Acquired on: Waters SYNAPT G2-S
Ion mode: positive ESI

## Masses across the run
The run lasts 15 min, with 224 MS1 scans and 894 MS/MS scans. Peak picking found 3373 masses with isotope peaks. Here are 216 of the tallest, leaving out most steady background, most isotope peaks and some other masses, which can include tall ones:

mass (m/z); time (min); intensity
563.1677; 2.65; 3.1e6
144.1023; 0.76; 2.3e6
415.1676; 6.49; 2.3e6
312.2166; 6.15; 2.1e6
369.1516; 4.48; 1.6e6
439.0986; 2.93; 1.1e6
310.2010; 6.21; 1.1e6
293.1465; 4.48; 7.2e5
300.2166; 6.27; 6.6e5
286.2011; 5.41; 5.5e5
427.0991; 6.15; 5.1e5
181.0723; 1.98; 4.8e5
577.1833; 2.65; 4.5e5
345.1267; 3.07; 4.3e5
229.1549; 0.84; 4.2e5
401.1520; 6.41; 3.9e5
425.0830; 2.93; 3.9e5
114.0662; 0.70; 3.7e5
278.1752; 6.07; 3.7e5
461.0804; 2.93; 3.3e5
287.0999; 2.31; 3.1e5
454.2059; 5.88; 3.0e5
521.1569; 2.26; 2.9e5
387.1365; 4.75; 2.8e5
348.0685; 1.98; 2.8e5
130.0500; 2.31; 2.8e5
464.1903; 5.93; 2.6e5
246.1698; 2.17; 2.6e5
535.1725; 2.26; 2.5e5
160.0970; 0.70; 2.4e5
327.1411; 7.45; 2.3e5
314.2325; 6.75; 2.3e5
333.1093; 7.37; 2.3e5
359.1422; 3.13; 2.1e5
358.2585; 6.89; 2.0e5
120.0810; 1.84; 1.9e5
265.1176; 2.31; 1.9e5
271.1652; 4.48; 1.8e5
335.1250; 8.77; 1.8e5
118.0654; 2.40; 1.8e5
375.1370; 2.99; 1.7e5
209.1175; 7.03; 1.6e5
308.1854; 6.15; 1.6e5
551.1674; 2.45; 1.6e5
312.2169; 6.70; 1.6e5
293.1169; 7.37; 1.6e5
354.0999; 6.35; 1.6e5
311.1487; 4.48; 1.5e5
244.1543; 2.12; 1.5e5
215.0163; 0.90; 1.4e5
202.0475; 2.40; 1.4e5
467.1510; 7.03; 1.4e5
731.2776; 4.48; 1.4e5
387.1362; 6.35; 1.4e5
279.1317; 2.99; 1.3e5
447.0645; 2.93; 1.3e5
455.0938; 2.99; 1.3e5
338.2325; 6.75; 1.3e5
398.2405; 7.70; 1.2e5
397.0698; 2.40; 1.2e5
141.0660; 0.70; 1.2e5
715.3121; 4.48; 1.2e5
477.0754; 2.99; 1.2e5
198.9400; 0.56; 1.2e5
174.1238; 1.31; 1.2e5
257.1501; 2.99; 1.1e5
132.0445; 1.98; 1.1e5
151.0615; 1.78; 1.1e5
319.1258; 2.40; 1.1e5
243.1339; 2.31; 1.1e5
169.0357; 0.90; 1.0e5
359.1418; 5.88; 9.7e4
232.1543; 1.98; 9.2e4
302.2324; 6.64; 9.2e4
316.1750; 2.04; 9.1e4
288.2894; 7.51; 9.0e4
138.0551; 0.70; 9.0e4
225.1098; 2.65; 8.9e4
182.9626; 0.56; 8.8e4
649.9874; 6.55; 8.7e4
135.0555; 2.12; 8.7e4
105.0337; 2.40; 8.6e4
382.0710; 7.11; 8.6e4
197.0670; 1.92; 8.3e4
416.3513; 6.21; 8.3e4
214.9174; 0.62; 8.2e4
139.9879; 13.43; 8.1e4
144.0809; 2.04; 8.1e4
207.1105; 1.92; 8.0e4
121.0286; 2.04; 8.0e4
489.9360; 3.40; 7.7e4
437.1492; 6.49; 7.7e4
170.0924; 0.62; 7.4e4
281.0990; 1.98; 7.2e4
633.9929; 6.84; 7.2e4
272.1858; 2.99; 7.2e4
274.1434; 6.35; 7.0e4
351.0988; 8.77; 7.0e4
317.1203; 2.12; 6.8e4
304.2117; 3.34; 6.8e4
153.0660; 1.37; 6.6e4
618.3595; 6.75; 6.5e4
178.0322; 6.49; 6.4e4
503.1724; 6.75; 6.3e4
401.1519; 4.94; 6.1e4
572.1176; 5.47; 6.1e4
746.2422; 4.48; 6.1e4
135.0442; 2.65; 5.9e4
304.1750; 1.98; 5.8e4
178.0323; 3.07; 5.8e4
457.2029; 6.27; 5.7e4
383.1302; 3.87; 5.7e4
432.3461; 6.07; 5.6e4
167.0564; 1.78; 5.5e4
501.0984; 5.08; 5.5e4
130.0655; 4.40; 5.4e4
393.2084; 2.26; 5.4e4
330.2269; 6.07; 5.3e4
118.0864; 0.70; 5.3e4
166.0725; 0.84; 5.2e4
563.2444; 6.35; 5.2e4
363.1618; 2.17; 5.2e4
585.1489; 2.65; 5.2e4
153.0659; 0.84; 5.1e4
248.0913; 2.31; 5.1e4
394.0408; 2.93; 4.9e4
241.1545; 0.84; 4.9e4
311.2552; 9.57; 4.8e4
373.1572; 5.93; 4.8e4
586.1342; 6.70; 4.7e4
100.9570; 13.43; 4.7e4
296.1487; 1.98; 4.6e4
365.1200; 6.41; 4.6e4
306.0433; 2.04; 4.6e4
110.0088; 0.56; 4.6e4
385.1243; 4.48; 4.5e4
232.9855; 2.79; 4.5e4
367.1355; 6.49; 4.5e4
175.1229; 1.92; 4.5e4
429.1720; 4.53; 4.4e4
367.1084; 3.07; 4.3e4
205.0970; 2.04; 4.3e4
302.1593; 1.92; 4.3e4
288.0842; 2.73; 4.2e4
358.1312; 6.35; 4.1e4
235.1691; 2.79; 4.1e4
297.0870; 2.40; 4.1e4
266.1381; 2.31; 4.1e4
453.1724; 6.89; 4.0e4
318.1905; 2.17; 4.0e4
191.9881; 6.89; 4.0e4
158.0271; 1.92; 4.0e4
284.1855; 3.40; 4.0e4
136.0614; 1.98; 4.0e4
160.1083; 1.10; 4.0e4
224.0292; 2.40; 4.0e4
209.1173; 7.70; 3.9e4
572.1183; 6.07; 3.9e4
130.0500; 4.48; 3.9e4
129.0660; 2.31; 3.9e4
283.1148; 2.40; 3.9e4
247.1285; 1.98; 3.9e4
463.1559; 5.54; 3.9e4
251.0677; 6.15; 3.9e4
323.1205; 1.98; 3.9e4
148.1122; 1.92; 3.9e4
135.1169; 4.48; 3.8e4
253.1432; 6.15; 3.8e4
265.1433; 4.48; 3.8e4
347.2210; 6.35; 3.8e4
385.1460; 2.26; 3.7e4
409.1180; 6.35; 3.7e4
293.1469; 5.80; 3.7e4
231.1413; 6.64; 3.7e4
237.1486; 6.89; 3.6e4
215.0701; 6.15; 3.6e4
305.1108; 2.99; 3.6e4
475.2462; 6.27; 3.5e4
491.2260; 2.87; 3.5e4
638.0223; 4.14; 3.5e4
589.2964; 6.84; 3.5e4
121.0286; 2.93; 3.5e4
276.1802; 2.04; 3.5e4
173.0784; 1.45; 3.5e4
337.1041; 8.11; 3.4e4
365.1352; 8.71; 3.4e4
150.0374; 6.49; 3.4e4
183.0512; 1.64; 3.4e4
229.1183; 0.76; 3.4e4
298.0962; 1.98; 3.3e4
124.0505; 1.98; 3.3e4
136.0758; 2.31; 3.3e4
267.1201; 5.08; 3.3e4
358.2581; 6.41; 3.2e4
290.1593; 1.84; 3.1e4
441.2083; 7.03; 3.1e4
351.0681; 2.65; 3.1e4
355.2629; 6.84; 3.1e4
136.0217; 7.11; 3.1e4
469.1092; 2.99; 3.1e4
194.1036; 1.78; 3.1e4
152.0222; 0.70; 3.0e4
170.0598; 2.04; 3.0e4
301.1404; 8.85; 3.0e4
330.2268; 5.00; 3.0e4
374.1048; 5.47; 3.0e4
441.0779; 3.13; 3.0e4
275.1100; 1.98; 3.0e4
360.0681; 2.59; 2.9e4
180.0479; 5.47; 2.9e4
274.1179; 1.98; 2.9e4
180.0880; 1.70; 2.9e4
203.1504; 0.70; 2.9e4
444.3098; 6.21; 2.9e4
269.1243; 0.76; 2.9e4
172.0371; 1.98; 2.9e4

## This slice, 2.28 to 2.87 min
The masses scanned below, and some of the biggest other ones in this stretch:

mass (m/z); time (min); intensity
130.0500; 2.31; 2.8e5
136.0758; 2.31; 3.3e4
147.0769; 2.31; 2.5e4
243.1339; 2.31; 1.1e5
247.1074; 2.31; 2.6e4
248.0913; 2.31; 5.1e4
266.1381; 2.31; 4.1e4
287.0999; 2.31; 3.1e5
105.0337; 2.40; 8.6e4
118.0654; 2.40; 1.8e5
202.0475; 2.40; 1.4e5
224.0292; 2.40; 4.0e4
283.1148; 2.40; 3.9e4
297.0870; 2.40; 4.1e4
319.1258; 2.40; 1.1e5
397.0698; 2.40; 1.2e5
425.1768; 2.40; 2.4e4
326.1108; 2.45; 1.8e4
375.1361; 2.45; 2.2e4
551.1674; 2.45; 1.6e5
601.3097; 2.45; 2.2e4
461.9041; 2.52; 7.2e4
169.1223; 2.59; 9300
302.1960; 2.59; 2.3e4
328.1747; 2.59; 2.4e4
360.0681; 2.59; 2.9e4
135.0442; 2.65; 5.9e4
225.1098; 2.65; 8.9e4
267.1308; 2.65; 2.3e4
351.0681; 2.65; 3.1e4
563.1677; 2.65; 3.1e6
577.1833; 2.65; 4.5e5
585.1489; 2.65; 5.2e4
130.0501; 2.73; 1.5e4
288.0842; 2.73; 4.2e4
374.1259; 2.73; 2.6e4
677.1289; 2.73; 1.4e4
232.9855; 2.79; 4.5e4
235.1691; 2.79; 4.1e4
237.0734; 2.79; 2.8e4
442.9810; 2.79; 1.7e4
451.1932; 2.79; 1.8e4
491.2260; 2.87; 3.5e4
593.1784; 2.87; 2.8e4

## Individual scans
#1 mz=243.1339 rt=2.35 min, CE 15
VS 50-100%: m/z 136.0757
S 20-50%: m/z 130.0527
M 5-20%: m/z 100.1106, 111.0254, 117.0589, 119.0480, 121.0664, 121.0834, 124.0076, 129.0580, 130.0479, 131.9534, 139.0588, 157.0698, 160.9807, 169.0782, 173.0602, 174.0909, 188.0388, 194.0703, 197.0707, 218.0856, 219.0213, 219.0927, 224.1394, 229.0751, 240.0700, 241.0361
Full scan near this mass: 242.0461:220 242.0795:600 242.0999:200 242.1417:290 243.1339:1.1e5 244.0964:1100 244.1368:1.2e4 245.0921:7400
Composition C11H19N2O4+; not identified further. This scan alone may not settle the call.

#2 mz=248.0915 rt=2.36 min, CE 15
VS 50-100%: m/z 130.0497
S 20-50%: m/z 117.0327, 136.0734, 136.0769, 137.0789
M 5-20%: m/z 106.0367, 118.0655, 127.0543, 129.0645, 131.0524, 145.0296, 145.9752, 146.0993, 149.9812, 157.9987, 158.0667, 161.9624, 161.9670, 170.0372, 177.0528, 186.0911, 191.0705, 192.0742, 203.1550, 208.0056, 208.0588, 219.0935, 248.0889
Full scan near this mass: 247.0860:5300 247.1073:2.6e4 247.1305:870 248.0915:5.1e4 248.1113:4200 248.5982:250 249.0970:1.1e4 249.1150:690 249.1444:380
Tentative composition C13H14NO4+. This scan alone may not settle the call. Confidence 0.83.
Candidates for C13H15NO5 [M+H-H2O]+, with the chance of each: 29% N-Phenylacetylglutamic acid, O=C(O)CCC(NC(=O)Cc1ccccc1)C(=O)O | 71% other

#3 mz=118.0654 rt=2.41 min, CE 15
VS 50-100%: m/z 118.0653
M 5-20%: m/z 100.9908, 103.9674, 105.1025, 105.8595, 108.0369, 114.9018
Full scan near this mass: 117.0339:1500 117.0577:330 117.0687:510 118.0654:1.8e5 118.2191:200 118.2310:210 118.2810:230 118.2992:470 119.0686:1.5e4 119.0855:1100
Tentative composition C8H8N+. This scan alone may not settle the call.

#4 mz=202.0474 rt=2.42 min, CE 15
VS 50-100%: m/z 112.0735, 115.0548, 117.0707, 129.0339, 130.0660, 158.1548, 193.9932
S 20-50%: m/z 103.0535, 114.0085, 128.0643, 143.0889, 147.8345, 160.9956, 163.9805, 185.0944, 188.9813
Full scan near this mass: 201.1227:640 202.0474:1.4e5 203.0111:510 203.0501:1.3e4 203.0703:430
Composition C9H9NNaO3+; not identified further. Another ion of the same compound would help confirm this. Much of the strong signal is not assigned to this ion.

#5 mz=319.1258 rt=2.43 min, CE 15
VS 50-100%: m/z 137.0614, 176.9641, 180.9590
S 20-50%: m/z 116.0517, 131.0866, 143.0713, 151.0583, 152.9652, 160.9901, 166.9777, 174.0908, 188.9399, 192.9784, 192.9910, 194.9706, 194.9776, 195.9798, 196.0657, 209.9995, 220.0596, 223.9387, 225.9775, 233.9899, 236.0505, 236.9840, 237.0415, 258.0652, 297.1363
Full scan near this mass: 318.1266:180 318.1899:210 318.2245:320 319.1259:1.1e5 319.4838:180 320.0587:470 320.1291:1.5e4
Composition C14H20N2NaO5+; not identified further. This scan alone may not settle the call. Much of the strong signal is not assigned to this ion.

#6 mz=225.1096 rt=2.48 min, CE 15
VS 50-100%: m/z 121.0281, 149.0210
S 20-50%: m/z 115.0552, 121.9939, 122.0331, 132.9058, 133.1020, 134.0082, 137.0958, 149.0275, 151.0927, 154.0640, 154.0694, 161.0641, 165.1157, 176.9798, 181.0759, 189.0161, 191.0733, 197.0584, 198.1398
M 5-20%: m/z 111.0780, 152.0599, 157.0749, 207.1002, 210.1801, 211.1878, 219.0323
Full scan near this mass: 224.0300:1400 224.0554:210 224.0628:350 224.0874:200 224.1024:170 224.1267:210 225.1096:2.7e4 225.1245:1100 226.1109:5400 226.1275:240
Losses from the precursor: H2O to 207.1002. No confident formula. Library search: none.

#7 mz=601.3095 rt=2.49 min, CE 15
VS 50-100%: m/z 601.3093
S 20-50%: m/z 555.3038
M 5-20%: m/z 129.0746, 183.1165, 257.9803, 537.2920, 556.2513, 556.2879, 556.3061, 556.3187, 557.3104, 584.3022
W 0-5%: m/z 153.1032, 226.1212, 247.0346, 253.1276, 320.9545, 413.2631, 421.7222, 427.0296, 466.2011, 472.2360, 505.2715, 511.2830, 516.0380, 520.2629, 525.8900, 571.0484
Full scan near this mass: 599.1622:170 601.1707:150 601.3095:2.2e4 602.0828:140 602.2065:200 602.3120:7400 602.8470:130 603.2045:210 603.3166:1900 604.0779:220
Losses from the precursor: CH3NO to 556.2879, C2H7N to 556.2513, CH2O2 to 555.3038, CH2O2 + H2O to 537.2920. Low-mass fragments fit 153.1032 C8H13N2O+. Formula candidates: C30H46N2NaO9+ 0.31; C32H45N2O9+ 0.15. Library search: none.

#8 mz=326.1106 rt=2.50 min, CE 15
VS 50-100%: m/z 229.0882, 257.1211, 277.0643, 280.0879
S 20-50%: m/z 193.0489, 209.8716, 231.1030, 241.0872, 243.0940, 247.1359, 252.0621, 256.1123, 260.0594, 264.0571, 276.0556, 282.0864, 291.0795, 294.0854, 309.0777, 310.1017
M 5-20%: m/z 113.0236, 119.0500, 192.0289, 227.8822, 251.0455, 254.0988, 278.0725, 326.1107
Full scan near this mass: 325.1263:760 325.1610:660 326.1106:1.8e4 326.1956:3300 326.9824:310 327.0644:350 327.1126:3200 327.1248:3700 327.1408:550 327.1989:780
Losses from the precursor: CH4O to 294.0854. Composition C15H17N3NaO4+; not identified further. This scan alone may not settle the call. Much of the strong signal is not assigned to this ion.

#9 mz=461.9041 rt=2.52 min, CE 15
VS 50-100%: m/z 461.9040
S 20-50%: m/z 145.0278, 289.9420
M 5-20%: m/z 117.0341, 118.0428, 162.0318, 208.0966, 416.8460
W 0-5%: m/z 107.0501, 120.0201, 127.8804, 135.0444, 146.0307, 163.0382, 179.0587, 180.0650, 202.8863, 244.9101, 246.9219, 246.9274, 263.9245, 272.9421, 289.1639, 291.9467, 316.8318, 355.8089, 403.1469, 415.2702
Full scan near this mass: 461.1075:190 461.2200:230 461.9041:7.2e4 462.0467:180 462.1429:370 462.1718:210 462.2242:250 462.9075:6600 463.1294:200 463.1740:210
Losses from the precursor: C2H7N to 416.8460. Low-mass fragments fit 107.0501 C7H7O+. No confident formula. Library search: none.

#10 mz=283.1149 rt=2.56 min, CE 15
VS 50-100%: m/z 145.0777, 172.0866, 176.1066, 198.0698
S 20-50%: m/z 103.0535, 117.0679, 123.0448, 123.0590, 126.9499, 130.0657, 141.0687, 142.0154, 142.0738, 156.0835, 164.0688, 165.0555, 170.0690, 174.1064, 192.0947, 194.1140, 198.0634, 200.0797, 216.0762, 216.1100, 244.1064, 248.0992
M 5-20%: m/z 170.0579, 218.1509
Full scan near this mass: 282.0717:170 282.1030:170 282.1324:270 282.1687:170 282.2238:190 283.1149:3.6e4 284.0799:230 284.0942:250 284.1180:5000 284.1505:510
Losses from the precursor: C6H12O6 to 103.0535. Low-mass fragments fit 130.0657 C9H8N+. No confident formula. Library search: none.

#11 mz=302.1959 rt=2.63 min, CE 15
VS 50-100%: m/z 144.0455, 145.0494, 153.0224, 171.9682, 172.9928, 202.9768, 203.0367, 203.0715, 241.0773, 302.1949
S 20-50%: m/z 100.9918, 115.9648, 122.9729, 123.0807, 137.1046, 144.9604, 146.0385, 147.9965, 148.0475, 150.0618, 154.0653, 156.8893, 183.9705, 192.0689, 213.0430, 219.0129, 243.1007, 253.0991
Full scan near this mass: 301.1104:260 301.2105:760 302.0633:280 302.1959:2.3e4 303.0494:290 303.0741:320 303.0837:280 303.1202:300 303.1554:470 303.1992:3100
No confident formula. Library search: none.

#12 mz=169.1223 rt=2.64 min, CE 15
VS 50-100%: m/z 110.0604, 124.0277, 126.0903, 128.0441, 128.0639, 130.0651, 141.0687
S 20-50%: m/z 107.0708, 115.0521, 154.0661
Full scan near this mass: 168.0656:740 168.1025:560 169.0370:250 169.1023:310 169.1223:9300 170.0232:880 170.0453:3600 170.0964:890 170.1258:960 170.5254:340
Tentative composition C10H17O2+. This scan alone may not settle the call. Much of the strong signal is not assigned to this ion.

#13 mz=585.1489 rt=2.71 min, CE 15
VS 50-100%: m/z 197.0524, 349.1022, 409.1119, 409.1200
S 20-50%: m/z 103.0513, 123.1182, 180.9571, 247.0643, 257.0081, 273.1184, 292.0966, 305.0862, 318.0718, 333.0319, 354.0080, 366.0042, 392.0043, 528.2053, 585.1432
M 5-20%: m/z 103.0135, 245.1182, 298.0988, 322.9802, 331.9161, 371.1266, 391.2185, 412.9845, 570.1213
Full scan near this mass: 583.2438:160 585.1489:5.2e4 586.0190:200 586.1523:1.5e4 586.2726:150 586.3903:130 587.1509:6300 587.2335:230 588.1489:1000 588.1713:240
Losses from the precursor: C6H8O6 to 409.1200. Low-mass fragments fit 123.1182 C9H15+. No confident formula. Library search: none.

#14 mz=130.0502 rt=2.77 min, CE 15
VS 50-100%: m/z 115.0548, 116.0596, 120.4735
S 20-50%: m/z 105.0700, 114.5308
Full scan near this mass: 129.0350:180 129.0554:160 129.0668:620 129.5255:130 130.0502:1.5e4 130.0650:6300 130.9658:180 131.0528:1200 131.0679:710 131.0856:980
Tentative composition C5H8NO3+. This scan alone may not settle the call. Much of the strong signal is not assigned to this ion.

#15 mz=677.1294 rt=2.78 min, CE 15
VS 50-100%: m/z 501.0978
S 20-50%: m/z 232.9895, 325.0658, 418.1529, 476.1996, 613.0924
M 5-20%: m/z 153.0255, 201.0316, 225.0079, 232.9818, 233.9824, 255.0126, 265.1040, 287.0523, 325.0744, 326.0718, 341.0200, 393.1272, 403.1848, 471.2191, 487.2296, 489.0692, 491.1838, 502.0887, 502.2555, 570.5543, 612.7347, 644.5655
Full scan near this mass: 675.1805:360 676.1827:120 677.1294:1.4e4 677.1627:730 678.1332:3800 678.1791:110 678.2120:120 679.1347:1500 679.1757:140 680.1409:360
Losses from the precursor: C6H8O6 to 501.0978. Tentative composition C28H30NaO18+. This scan alone may not settle the call. Confidence 0.82.

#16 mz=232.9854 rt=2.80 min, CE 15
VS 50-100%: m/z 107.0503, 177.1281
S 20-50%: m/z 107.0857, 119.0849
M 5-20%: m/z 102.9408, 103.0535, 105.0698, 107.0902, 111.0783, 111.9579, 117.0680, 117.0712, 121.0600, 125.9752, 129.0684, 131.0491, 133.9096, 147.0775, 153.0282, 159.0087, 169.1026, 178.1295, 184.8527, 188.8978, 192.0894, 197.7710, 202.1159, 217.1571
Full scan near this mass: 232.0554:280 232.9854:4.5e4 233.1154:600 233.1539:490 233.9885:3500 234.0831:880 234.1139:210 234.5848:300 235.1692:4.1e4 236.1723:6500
Losses from the precursor: SO3 to 153.0282. No confident formula. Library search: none.

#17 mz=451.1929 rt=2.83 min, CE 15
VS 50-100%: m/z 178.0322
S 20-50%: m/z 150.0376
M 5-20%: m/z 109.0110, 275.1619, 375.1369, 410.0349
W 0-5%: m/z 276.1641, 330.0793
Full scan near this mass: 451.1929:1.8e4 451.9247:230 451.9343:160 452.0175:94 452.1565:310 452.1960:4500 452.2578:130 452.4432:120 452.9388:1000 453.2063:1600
Losses from the precursor: C6H8O6 to 275.1619. Composition C21H32NaO9+; not identified further. This scan alone may not settle the call.

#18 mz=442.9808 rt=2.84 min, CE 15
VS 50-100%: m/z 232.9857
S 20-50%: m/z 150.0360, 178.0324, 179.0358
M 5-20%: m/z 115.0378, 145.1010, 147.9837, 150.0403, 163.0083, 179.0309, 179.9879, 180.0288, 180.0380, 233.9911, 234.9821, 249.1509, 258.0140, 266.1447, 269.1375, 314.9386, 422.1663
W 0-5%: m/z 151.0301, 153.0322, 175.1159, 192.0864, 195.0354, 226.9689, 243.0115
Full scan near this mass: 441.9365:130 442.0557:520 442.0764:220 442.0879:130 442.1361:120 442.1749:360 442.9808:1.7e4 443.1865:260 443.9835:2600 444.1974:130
Reads as inorganic or metal-containing ion. This scan alone may not settle the call. Confidence 0.78.

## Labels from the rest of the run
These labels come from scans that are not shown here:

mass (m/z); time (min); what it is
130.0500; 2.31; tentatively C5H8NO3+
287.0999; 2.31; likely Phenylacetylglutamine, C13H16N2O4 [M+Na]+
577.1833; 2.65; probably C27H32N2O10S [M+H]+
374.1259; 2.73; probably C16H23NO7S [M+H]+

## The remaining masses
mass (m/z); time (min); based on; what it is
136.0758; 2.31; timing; probably an in-source fragment of the molecule that gives 243.1339 (C11H19N2O4+)
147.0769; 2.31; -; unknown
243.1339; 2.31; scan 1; probably C11H19N2O4+
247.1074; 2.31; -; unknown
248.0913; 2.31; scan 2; tentatively C13H14NO4+
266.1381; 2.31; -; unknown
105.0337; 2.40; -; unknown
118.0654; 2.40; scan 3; tentatively C8H8N+
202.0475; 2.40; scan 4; probably C9H9NNaO3+ (the spectrum may be mixed)
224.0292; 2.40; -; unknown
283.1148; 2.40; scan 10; unknown
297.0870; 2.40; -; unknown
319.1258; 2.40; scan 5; probably C14H20N2NaO5+ (the spectrum may be mixed)
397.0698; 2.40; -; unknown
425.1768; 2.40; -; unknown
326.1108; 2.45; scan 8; probably C15H17N3NaO4+ (the spectrum may be mixed)
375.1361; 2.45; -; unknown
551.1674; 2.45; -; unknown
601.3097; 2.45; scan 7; unknown
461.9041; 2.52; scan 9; unknown
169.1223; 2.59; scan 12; tentatively C10H17O2+ (the spectrum may be mixed)
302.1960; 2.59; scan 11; unknown
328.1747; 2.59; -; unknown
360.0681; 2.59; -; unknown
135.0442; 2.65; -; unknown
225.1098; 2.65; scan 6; unknown
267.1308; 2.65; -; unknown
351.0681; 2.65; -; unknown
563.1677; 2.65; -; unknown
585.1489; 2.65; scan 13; unknown
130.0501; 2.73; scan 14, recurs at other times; tentatively C5H8NO3+ (the spectrum may be mixed) (perhaps background, or a peak's tail)
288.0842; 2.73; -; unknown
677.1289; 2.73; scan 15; tentatively C28H30NaO18+
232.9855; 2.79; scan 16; unknown
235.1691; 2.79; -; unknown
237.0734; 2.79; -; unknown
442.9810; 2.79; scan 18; probably an inorganic or metal-containing ion
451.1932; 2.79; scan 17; probably C21H32NaO9+
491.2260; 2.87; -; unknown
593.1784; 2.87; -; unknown